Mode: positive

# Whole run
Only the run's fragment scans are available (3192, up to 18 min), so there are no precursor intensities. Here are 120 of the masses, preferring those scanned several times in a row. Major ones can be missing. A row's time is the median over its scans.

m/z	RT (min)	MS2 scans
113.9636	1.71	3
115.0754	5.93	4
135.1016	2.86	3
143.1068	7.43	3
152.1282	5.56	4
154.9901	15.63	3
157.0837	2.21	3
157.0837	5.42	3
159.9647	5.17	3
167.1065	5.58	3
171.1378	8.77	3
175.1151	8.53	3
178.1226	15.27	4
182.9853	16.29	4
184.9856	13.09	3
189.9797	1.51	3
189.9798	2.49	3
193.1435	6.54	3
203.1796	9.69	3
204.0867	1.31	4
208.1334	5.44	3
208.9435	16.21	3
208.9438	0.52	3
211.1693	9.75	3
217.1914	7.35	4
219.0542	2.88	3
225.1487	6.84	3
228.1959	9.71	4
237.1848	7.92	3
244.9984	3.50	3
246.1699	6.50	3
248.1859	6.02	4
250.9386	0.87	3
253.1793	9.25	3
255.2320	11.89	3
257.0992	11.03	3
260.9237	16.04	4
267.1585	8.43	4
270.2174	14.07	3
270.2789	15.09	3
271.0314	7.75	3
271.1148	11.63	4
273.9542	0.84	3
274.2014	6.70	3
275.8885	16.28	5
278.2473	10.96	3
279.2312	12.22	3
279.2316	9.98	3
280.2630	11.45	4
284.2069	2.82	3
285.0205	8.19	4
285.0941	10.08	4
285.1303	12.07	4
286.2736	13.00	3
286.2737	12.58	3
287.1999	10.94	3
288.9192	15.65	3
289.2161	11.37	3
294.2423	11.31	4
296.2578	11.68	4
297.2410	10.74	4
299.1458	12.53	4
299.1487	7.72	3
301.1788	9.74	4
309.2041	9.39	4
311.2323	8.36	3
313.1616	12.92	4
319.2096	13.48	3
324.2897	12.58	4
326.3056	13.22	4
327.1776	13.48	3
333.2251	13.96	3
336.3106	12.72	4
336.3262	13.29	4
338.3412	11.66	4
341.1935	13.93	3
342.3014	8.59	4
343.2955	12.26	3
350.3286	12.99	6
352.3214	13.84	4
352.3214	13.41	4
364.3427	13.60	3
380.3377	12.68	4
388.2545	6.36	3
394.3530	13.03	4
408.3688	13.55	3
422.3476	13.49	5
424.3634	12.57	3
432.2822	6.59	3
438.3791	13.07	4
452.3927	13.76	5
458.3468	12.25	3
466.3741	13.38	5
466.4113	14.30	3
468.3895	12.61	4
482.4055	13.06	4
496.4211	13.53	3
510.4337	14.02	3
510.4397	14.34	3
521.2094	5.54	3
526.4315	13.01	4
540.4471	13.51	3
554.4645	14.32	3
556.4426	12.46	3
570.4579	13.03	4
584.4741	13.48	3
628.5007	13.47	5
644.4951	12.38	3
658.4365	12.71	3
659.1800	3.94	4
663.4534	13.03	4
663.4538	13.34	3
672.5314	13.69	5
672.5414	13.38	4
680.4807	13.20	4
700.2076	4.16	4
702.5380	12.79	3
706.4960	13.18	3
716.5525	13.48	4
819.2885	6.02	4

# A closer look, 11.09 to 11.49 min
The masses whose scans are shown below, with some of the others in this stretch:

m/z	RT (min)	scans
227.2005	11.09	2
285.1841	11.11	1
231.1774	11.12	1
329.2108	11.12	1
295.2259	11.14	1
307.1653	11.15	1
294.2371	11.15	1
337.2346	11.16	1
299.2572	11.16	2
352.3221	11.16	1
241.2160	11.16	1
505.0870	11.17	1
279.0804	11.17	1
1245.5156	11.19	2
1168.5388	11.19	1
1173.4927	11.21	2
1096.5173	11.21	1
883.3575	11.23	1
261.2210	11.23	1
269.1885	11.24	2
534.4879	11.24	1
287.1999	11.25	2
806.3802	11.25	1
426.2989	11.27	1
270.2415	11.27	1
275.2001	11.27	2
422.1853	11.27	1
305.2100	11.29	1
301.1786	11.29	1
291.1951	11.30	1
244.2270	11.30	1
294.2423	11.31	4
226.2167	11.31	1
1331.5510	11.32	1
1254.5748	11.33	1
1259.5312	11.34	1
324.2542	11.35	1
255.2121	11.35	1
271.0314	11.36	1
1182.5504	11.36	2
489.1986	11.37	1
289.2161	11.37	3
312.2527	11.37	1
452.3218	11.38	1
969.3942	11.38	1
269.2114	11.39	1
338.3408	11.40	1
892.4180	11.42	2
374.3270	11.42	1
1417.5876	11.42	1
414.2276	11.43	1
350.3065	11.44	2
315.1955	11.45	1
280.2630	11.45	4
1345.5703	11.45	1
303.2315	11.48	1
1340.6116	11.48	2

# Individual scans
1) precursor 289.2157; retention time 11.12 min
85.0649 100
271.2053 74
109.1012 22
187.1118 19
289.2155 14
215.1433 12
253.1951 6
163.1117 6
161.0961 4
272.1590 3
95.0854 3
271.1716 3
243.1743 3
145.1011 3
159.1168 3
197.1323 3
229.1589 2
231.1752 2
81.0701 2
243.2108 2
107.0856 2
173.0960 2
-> Ion formula C19H29O2+; adduct and structure open. Confidence 1.00.
Peak assignments: 289.2155 = C19H29O2+ (precursor); 271.2053 = C19H27O+ (loss of H2O); 253.1951 = C19H25+ (loss of 2 H2O); 215.1433 = C15H19O+ (loss of C4H10O); 187.1118 = C13H15O+; 163.1117 = C11H15O+; 109.1012 = C8H13+; 85.0649 = C5H9O+

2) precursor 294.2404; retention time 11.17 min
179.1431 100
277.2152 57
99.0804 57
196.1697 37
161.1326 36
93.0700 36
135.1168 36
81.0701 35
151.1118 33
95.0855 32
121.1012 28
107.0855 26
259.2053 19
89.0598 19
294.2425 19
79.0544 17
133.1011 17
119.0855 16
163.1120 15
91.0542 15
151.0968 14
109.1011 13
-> Tentatively the lipid FA 18:3;O amide (C18H31NO2, [M+H]+). Confidence 0.62.
Peak assignments: 294.2425 = C18H32NO2+ (precursor); 277.2152 = C18H29O2+ (loss of NH3); 259.2053 = C18H27O+ (loss of H2O + NH3); 196.1697 = C12H22NO+ (loss of C6H10O); 179.1431 = C12H19O+; 163.1120 = C11H15O+; 161.1326 = C12H17+; 151.1118 = C10H15O+; 135.1168 = C10H15+; 133.1011 = C10H13+; 121.1012 = C9H13+; 119.0855 = C9H11+; 109.1011 = C8H13+; 107.0855 = C8H11+; 99.0804 = C6H11O+; 95.0855 = C7H11+; 93.0700 = C7H9+; 91.0542 = C7H7+; 81.0701 = C6H9+; 79.0544 = C6H7+

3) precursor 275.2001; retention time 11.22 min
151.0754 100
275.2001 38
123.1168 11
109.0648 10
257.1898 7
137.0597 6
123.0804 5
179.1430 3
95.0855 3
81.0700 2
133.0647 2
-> Ion formula C18H27O2+; adduct and structure open. Confidence 0.99.
Peak assignments: 275.2001 = C18H27O2+ (precursor); 257.1898 = C18H25O+ (loss of H2O); 151.0754 = C9H11O2+; 137.0597 = C8H9O2+; 123.1168 = C9H15+; 123.0804 = C8H11O+; 109.0648 = C7H9O+

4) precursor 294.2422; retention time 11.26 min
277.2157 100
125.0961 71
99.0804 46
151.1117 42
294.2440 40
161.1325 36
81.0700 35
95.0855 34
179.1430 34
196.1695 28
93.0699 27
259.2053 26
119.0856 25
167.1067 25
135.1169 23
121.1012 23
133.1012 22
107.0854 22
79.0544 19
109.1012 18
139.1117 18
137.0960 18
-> Ion formula C18H32NO2+; adduct and structure open. Confidence 0.99.
Peak assignments: 294.2440 = C18H32NO2+ (precursor); 277.2157 = C18H29O2+ (loss of NH3); 259.2053 = C18H27O+ (loss of H2O + NH3); 196.1695 = C12H22NO+ (loss of C6H10O); 179.1430 = C12H19O+; 167.1067 = C10H15O2+; 161.1325 = C12H17+; 151.1117 = C10H15O+; 139.1117 = C9H15O+; 137.0960 = C9H13O+; 135.1169 = C10H15+; 133.1012 = C10H13+; 125.0961 = C8H13O+; 121.1012 = C9H13+; 119.0856 = C9H11+; 109.1012 = C8H13+; 107.0854 = C8H11+; 99.0804 = C6H11O+; 95.0855 = C7H11+; 93.0699 = C7H9+; 81.0700 = C6H9+; 79.0544 = C6H7+

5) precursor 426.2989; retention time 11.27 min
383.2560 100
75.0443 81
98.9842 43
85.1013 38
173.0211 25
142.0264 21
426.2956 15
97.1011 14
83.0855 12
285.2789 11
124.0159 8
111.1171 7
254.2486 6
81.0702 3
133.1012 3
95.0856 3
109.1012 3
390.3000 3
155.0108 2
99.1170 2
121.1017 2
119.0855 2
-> Tentatively the lipid LPE O-15:0 (C20H44NO6P, [M+H]+). Confidence 0.65.
Peak assignments: 426.2956 = C20H45NO6P+ (precursor); 383.2560 = C18H40O6P+ (loss of C2H5N); 285.2789 = C18H37O2+; 254.2486 = C16H32NO+; 173.0211 = C3H10O6P+; 142.0264 = C2H9NO4P+; 124.0159 = C2H7NO3P+; 111.1171 = C8H15+; 98.9842 = H4O4P+; 97.1011 = C7H13+; 85.1013 = C6H13+; 83.0855 = C6H11+; 75.0443 = C3H7O2+

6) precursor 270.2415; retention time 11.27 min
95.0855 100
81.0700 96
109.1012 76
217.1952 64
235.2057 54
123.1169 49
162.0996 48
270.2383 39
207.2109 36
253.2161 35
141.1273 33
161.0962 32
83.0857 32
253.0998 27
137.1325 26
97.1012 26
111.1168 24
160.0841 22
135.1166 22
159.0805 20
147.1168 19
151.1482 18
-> Ion formula C16H32NO2+; adduct and structure open. Confidence 0.99.
Peak assignments: 253.2161 = C16H29O2+ (loss of NH3); 235.2057 = C16H27O+ (loss of H2O + NH3); 217.1952 = C16H25+ (loss of 2 H2O + NH3); 207.2109 = C15H27+ (loss of CH5NO2); 151.1482 = C11H19+; 147.1168 = C11H15+; 141.1273 = C9H17O+; 137.1325 = C10H17+; 135.1166 = C10H15+; 123.1169 = C9H15+; 111.1168 = C8H15+; 109.1012 = C8H13+; 97.1012 = C7H13+; 95.0855 = C7H11+; 83.0857 = C6H11+; 81.0700 = C6H9+

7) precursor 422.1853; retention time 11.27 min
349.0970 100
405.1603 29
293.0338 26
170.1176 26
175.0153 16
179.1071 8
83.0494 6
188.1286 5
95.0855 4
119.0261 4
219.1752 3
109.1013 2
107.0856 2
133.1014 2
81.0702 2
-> Mass differences fit NH3 to 405.1603. Small ions: 83.0494 C5H7O+. No formula scored well. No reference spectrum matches.

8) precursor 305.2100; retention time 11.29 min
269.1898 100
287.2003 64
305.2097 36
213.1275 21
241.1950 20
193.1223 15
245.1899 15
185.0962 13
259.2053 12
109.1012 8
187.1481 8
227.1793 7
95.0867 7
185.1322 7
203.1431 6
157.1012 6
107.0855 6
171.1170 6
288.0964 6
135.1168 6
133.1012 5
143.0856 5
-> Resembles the [M+H-H2O]+ spectrum of aphidicolin (CC1(CO)C(O)CCC2(C)C1CCC1CC3CC12CCC3(O)CO, m/z 321.2424); the precursor differs by -CH4. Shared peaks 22, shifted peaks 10. That gives C19H29O3+. The link is tentative.
Peak assignments: 305.2097 = C19H29O3+ (precursor); 287.2003 = C19H27O2+ (loss of H2O); 269.1898 = C19H25O+ (loss of 2 H2O); 241.1950 = C18H25+ (loss of CH2O2 + H2O); 227.1793 = C17H23+ (loss of C2H6O3); 203.1431 = C14H19O+; 187.1481 = C14H19+; 185.1322 = C14H17+; 171.1170 = C13H15+; 157.1012 = C12H13+; 143.0856 = C11H11+; 135.1168 = C10H15+; 133.1012 = C10H13+; 109.1012 = C8H13+; 107.0855 = C8H11+

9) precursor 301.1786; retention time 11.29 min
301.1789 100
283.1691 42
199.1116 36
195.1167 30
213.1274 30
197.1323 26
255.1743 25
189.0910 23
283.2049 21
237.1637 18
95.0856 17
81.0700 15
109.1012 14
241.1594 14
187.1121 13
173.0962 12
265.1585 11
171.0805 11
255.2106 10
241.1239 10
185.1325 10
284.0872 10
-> Best ion formula, uncertain: C19H25O3+. Confidence 0.83.
Peak assignments: 301.1789 = C19H25O3+ (precursor); 283.1691 = C19H23O2+ (loss of H2O); 265.1585 = C19H21O+ (loss of 2 H2O); 255.1743 = C18H23O+ (loss of CH2O2); 241.1594 = C17H21O+ (loss of C2H4O2); 237.1637 = C18H21+ (loss of CH2O2 + H2O); 213.1274 = C15H17O+ (loss of C4H8O2); 199.1116 = C14H15O+; 197.1323 = C15H17+; 195.1167 = C15H15+; 189.0910 = C12H13O2+; 187.1121 = C13H15O+; 185.1325 = C14H17+; 173.0962 = C12H13O+; 171.0805 = C12H11O+; 109.1012 = C8H13+; 95.0856 = C7H11+; 81.0700 = C6H9+

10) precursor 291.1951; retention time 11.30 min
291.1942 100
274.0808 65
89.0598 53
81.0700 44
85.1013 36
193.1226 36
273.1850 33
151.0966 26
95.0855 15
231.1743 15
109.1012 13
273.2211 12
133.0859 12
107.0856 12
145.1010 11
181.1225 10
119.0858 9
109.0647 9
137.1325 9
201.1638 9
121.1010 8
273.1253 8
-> Likely formula C18H26O3 ([M+H]+, ion C18H27O3+). Confidence 0.83.
Peak assignments: 291.1942 = C18H27O3+ (precursor); 273.1850 = C18H25O2+ (loss of H2O); 231.1743 = C16H23O+ (loss of C2H4O2); 201.1638 = C15H21+ (loss of C3H6O3); 193.1226 = C12H17O2+ (loss of C6H10O); 181.1225 = C11H17O2+; 145.1010 = C11H13+; 137.1325 = C10H17+; 121.1010 = C9H13+; 119.0858 = C9H11+; 109.1012 = C8H13+; 109.0647 = C7H9O+; 107.0856 = C8H11+; 95.0855 = C7H11+; 85.1013 = C6H13+; 81.0700 = C6H9+

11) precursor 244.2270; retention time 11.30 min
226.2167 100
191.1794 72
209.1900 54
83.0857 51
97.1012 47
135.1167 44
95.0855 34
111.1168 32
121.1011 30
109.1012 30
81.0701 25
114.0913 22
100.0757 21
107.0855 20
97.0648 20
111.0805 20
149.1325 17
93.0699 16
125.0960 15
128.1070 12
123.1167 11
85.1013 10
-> Ion formula C14H30NO2+; adduct and structure open. Confidence 1.00.
Peak assignments: 226.2167 = C14H28NO+ (loss of H2O); 209.1900 = C14H25O+ (loss of H2O + NH3); 191.1794 = C14H23+ (loss of 2 H2O + NH3); 149.1325 = C11H17+; 128.1070 = C7H14NO+; 125.0960 = C8H13O+; 123.1167 = C9H15+; 121.1011 = C9H13+; 114.0913 = C6H12NO+; 111.1168 = C8H15+; 111.0805 = C7H11O+; 109.1012 = C8H13+; 107.0855 = C8H11+; 100.0757 = C5H10NO+; 97.1012 = C7H13+; 97.0648 = C6H9O+; 95.0855 = C7H11+; 93.0699 = C7H9+; 85.1013 = C6H13+; 83.0857 = C6H11+; 81.0701 = C6H9+

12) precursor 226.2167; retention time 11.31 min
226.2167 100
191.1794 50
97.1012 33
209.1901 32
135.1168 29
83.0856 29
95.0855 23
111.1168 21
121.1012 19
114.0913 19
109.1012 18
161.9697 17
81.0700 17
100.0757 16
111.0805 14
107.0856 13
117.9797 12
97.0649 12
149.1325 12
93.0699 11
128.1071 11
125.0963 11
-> Ion formula C14H28NO+; adduct and structure open. Confidence 1.00. Class: Fatty Acyls.
Peak assignments: 226.2167 = C14H28NO+ (precursor); 209.1901 = C14H25O+ (loss of NH3); 191.1794 = C14H23+ (loss of H2O + NH3); 149.1325 = C11H17+; 128.1071 = C7H14NO+ (loss of C7H14); 125.0963 = C8H13O+; 121.1012 = C9H13+; 114.0913 = C6H12NO+; 111.1168 = C8H15+; 111.0805 = C7H11O+; 109.1012 = C8H13+; 107.0856 = C8H11+; 100.0757 = C5H10NO+; 97.1012 = C7H13+; 97.0649 = C6H9O+; 95.0855 = C7H11+; 93.0699 = C7H9+; 83.0856 = C6H11+; 81.0700 = C6H9+

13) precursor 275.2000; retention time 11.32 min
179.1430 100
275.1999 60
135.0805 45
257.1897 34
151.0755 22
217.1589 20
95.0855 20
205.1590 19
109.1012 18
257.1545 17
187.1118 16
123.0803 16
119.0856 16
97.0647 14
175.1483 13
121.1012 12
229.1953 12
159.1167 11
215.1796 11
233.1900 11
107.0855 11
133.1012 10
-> Ion formula C18H27O2+; adduct and structure open. Confidence 1.00.
Possible structures for C18H26O2 [M+H]+ (probability): CC(=O)C=CC=C(C)C=CC12OC1(C)CCCC2(C)C, p=0.26; something else, p=0.74
Peak assignments: 275.1999 = C18H27O2+ (precursor); 257.1897 = C18H25O+ (loss of H2O); 233.1900 = C16H25O+ (loss of C2H2O); 229.1953 = C17H25+ (loss of CH2O2); 217.1589 = C15H21O+ (loss of C3H6O); 215.1796 = C16H23+ (loss of C2H4O2); 205.1590 = C14H21O+ (loss of C4H6O); 187.1118 = C13H15O+ (loss of C5H12O); 179.1430 = C12H19O+ (loss of C6H8O); 175.1483 = C13H19+; 159.1167 = C12H15+; 151.0755 = C9H11O2+; 135.0805 = C9H11O+; 133.1012 = C10H13+; 123.0803 = C8H11O+; 121.1012 = C9H13+; 119.0856 = C9H11+; 109.1012 = C8H13+; 107.0855 = C8H11+; 97.0647 = C6H9O+; 95.0855 = C7H11+

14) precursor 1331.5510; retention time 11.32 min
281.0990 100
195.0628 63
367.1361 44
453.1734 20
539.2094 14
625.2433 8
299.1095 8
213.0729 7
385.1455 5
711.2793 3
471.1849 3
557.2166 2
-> Likely formula C60H92O31 ([M+Na]+, ion C60H92NaO31+). Confidence 0.89.
Possible structures for C60H92O31 [M+Na]+ (probability): CC(O)CC(=O)OC(C)CC(=O)OC(C)CC(=O)OC(C)CC(=O)OC(C)CC(=O)OC(C)CC(=O)OC(C)CC(=O)OC(C)CC(=O)OC(C)CC(=O)OC(C)CC(=O)OC(C)CC(=O)OC(C)CC(=O)OC(C)CC(=O)OC(C)CC(=O)OC(C)CC(=O)O (in silico), p=0.19; something else, p=0.81
Peak assignments: 367.1361 = C16H24NaO8+; 299.1095 = C12H20NaO7+; 281.0990 = C12H18NaO6+; 213.0729 = C8H14NaO5+; 195.0628 = C8H12NaO4+

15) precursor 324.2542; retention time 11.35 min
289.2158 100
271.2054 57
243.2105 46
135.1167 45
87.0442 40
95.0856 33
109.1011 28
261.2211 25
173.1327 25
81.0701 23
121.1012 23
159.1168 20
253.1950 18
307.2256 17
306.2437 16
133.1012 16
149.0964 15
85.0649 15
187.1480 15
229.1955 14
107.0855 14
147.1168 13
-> Likely formula C19H30O3 ([M+NH4]+, ion C19H34NO3+). Confidence 0.98.
Peak assignments: 307.2256 = C19H31O3+ (loss of NH3); 306.2437 = C19H32NO2+ (loss of H2O); 289.2158 = C19H29O2+ (loss of H2O + NH3); 271.2054 = C19H27O+ (loss of 2 H2O + NH3); 261.2211 = C18H29O+ (loss of CH5NO2); 253.1950 = C19H25+; 243.2105 = C18H27+; 229.1955 = C17H25+; 173.1327 = C13H17+; 159.1168 = C12H15+; 149.0964 = C10H13O+; 147.1168 = C11H15+; 135.1167 = C10H15+; 133.1012 = C10H13+; 121.1012 = C9H13+; 109.1011 = C8H13+; 107.0855 = C8H11+; 95.0856 = C7H11+; 87.0442 = C4H7O2+; 85.0649 = C5H9O+; 81.0701 = C6H9+

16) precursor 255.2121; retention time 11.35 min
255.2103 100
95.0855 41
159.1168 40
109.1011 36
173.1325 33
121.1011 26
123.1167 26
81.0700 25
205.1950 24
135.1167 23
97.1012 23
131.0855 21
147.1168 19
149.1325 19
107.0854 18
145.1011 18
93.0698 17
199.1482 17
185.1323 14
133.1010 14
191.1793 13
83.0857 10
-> Ion formula C19H27+; adduct and structure open. Confidence 1.00.
Peak assignments: 255.2103 = C19H27+ (precursor); 205.1950 = C15H25+ (loss of C4H2); 199.1482 = C15H19+ (loss of C4H8); 191.1793 = C14H23+ (loss of C5H4); 185.1323 = C14H17+ (loss of C5H10); 173.1325 = C13H17+ (loss of C6H10); 159.1168 = C12H15+ (loss of C7H12); 149.1325 = C11H17+; 147.1168 = C11H15+; 145.1011 = C11H13+; 135.1167 = C10H15+; 133.1010 = C10H13+; 131.0855 = C10H11+; 123.1167 = C9H15+; 121.1011 = C9H13+; 109.1011 = C8H13+; 107.0854 = C8H11+; 97.1012 = C7H13+; 95.0855 = C7H11+; 93.0698 = C7H9+; 83.0857 = C6H11+; 81.0700 = C6H9+

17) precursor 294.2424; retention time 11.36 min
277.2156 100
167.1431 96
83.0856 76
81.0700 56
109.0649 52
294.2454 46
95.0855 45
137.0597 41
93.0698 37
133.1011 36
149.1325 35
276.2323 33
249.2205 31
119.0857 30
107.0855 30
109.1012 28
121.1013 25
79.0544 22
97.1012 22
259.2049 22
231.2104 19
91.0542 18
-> Ion formula C18H32NO2+; adduct and structure open. Confidence 0.99.
Peak assignments: 294.2454 = C18H32NO2+ (precursor); 277.2156 = C18H29O2+ (loss of NH3); 276.2323 = C18H30NO+ (loss of H2O); 259.2049 = C18H27O+ (loss of H2O + NH3); 249.2205 = C17H29O+ (loss of CH3NO); 231.2104 = C17H27+ (loss of CH5NO2); 167.1431 = C11H19O+; 149.1325 = C11H17+; 137.0597 = C8H9O2+; 133.1011 = C10H13+; 121.1013 = C9H13+; 119.0857 = C9H11+; 109.1012 = C8H13+; 109.0649 = C7H9O+; 107.0855 = C8H11+; 97.1012 = C7H13+; 95.0855 = C7H11+; 93.0698 = C7H9+; 91.0542 = C7H7+; 83.0856 = C6H11+; 81.0700 = C6H9+; 79.0544 = C6H7+

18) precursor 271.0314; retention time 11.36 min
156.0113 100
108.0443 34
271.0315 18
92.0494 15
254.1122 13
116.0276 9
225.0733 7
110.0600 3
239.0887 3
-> sulfamethizole, C9H10N4O2S2, [M+H]+, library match (level 2). SMILES n1nc(NS(=O)(=O)c2ccc(N)cc2)sc1C. Compound class: Benzenoids / Benzene and substituted derivatives.
Peak assignments: 271.0315 = C9H11N4O2S2+ (precursor); 156.0113 = C6H6NO2S+; 116.0276 = C3H6N3S+; 110.0600 = C6H8NO+; 108.0443 = C6H6NO+; 92.0494 = C6H6N+

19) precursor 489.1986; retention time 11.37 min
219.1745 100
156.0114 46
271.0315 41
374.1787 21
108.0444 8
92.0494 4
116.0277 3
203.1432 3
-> Likely formula C24H32N4O3S2 ([M+H]+, ion C24H33N4O3S2+). Confidence 0.80. Class: Benzene and substituted derivatives.
Peak assignments: 374.1787 = C21H28NO3S+; 271.0315 = C9H11N4O2S2+; 219.1745 = C15H23O+; 156.0114 = C6H6NO2S+; 108.0444 = C6H6NO+

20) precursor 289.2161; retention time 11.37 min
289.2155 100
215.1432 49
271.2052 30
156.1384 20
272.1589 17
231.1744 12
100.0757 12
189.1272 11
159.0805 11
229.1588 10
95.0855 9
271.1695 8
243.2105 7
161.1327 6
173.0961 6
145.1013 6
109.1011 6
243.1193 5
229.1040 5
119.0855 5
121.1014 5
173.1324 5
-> Ion formula C19H29O2+; adduct and structure open. Confidence 1.00.
Peak assignments: 289.2155 = C19H29O2+ (precursor); 271.2052 = C19H27O+ (loss of H2O); 243.2105 = C18H27+ (loss of CH2O2); 231.1744 = C16H23O+ (loss of C3H6O); 229.1588 = C16H21O+ (loss of C3H8O); 215.1432 = C15H19O+ (loss of C4H10O); 189.1272 = C13H17O+; 173.1324 = C13H17+; 173.0961 = C12H13O+; 161.1327 = C12H17+; 159.0805 = C11H11O+; 145.1013 = C11H13+; 121.1014 = C9H13+; 119.0855 = C9H11+; 109.1011 = C8H13+; 95.0855 = C7H11+

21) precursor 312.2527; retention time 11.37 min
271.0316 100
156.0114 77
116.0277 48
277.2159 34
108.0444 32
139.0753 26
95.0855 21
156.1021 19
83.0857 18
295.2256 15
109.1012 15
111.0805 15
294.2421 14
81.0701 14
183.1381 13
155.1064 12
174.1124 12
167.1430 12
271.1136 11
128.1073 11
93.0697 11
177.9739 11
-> Best ion formula, uncertain: C18H34NO3+. Confidence 0.82.
Peak assignments: 295.2256 = C18H31O3+ (loss of NH3); 294.2421 = C18H32NO2+ (loss of H2O); 277.2159 = C18H29O2+ (loss of H2O + NH3); 183.1381 = C11H19O2+; 174.1124 = C8H16NO3+; 167.1430 = C11H19O+; 156.1021 = C8H14NO2+; 155.1064 = C9H15O2+; 139.0753 = C8H11O2+; 111.0805 = C7H11O+; 109.1012 = C8H13+; 95.0855 = C7H11+; 93.0697 = C7H9+; 83.0857 = C6H11+; 81.0701 = C6H9+

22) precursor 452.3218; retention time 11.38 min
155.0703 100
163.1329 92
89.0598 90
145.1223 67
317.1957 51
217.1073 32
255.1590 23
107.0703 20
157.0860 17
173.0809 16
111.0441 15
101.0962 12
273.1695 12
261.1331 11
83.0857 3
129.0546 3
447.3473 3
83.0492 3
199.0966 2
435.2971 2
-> Likely Bis[2-(2-butoxyethoxy)ethyl] hexandioate, CCCCOCCOCCOC(=O)CCCCC(=O)OCCOCCOCCCC (C22H42O8, [M+NH4]+). Confidence 0.71.
Possible structures for C22H42O8 [M+NH4]+ (probability): Bis[2-(2-butoxyethoxy)ethyl] hexandioate, CCCCOCCOCCOC(=O)CCCCC(=O)OCCOCCOCCCC, p=0.71; bis[2-(2-butoxyethoxy)ethyl] 2-propylpropanedioate, CCCCOCCOCCOC(=O)C(CCC)C(=O)OCCOCCOCCCC, p=0.03; something else, p=0.26
Peak assignments: 217.1073 = C10H17O5+; 173.0809 = C8H13O4+; 163.1329 = C8H19O3+; 157.0860 = C8H13O3+; 155.0703 = C8H11O3+; 145.1223 = C8H17O2+; 111.0441 = C6H7O2+; 107.0703 = C4H11O3+; 101.0962 = C6H13O+; 89.0598 = C4H9O2+

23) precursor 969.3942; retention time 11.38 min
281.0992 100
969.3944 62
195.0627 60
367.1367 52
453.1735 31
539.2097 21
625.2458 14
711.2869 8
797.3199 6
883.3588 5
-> Likely formula C44H66O22 ([M+Na]+, ion C44H66NaO22+). Confidence 0.89.
Possible structures for C44H66O22 [M+Na]+ (probability): CC1CC(=O)OC(C)CC(=O)OC(C)CC(=O)OC(C)CC(=O)OC(C)CC(=O)OC(C)CC(=O)OC(C)CC(=O)OC(C)CC(=O)OC(C)CC(=O)OC(C)CC(=O)OC(C)CC(=O)O1 (in silico), p=0.20; something else, p=0.80
Peak assignments: 969.3944 = C44H66NaO22+ (precursor); 367.1367 = C16H24NaO8+; 281.0992 = C12H18NaO6+; 195.0627 = C8H12NaO4+

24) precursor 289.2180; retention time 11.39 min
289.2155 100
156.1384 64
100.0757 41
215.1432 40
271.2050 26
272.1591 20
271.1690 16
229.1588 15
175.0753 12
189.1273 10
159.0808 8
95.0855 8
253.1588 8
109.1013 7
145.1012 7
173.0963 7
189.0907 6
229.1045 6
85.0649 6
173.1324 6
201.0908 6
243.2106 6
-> Best ion formula, uncertain: C19H29O2+. This scan alone may not settle the call.

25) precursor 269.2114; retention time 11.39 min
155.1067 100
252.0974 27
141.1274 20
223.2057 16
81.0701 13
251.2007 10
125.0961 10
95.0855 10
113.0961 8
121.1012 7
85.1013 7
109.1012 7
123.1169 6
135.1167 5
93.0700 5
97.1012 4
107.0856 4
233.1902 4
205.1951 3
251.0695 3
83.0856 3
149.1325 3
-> Ion formula C16H29O3+; adduct and structure open. Confidence 0.99.
Peak assignments: 251.2007 = C16H27O2+ (loss of H2O); 223.2057 = C15H27O+ (loss of CH2O2); 155.1067 = C9H15O2+; 141.1274 = C9H17O+; 135.1167 = C10H15+; 125.0961 = C8H13O+; 123.1169 = C9H15+; 121.1012 = C9H13+; 113.0961 = C7H13O+; 109.1012 = C8H13+; 97.1012 = C7H13+; 95.0855 = C7H11+; 93.0700 = C7H9+; 85.1013 = C6H13+; 81.0701 = C6H9+

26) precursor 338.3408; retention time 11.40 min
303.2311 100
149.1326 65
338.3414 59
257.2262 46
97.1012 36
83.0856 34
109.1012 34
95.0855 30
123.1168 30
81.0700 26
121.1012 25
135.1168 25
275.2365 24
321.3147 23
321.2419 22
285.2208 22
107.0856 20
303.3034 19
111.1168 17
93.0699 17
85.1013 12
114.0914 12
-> Likely formula C22H43NO ([M+H]+, ion C22H44NO+). Confidence 0.77.
Peak assignments: 338.3414 = C22H44NO+ (precursor); 321.3147 = C22H41O+ (loss of NH3); 303.3034 = C22H39+ (loss of H2O + NH3); 149.1326 = C11H17+; 135.1168 = C10H15+; 123.1168 = C9H15+; 121.1012 = C9H13+; 114.0914 = C6H12NO+; 111.1168 = C8H15+; 109.1012 = C8H13+; 107.0856 = C8H11+; 97.1012 = C7H13+; 95.0855 = C7H11+; 93.0699 = C7H9+; 85.1013 = C6H13+; 83.0856 = C6H11+; 81.0700 = C6H9+

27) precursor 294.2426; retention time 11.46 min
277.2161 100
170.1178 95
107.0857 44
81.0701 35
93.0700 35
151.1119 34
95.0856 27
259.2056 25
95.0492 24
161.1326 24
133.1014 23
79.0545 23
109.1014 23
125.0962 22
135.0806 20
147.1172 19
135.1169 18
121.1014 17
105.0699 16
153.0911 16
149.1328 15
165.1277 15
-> Ion formula C18H32NO2+; adduct and structure open. Confidence 0.98.
Peak assignments: 277.2161 = C18H29O2+ (loss of NH3); 259.2056 = C18H27O+ (loss of H2O + NH3); 170.1178 = C9H16NO2+; 165.1277 = C11H17O+; 161.1326 = C12H17+; 153.0911 = C9H13O2+; 151.1119 = C10H15O+; 149.1328 = C11H17+; 147.1172 = C11H15+; 135.1169 = C10H15+; 135.0806 = C9H11O+; 133.1014 = C10H13+; 125.0962 = C8H13O+; 121.1014 = C9H13+; 109.1014 = C8H13+; 107.0857 = C8H11+; 105.0699 = C8H9+; 95.0856 = C7H11+; 95.0492 = C6H7O+; 93.0700 = C7H9+; 81.0701 = C6H9+; 79.0545 = C6H7+

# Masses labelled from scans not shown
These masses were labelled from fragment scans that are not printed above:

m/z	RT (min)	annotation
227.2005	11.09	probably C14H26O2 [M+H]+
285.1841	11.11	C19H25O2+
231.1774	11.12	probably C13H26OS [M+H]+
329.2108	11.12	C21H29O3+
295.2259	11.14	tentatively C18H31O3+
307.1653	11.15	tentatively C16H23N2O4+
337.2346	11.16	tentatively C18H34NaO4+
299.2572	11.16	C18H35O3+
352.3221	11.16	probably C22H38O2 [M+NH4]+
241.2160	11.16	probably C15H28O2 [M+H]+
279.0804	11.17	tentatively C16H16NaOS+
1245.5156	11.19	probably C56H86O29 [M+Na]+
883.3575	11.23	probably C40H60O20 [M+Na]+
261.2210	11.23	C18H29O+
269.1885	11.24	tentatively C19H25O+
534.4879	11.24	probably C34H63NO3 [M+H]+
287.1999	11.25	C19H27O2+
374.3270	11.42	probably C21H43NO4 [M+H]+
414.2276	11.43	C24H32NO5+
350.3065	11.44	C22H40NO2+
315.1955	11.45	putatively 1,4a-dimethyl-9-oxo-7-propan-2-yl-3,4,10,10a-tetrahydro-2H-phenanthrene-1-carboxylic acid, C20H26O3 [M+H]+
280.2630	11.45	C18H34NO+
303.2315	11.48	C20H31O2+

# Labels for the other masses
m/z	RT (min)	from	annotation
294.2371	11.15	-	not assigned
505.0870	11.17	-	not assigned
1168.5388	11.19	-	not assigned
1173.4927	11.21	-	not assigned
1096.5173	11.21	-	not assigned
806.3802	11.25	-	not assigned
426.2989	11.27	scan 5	tentatively LPE O-15:0, C20H44NO6P [M+H]+
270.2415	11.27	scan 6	C16H32NO2+
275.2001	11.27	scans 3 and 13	C18H27O2+
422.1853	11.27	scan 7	not assigned
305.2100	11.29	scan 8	C19H29O3+
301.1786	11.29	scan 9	tentatively C19H25O3+
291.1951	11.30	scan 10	probably C18H26O3 [M+H]+
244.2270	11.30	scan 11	C14H30NO2+
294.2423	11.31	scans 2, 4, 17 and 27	tentatively FA 18:3;O amide, C18H31NO2 [M+H]+
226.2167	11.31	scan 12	C14H28NO+
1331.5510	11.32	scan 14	probably C60H92O31 [M+Na]+
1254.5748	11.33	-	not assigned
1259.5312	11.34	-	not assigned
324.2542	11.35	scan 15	probably C19H30O3 [M+NH4]+
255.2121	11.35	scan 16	C19H27+
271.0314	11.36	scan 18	putatively sulfamethizole, C9H10N4O2S2 [M+H]+, often an added standard
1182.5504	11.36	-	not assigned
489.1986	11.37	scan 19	probably C24H32N4O3S2 [M+H]+
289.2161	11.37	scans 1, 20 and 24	C19H29O2+
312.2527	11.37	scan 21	tentatively C18H34NO3+
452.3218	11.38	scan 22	likely Bis[2-(2-butoxyethoxy)ethyl] hexandioate, C22H42O8 [M+NH4]+, usually a lab contaminant
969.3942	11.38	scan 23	probably C44H66O22 [M+Na]+
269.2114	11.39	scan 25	C16H29O3+
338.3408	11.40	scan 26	probably C22H43NO [M+H]+
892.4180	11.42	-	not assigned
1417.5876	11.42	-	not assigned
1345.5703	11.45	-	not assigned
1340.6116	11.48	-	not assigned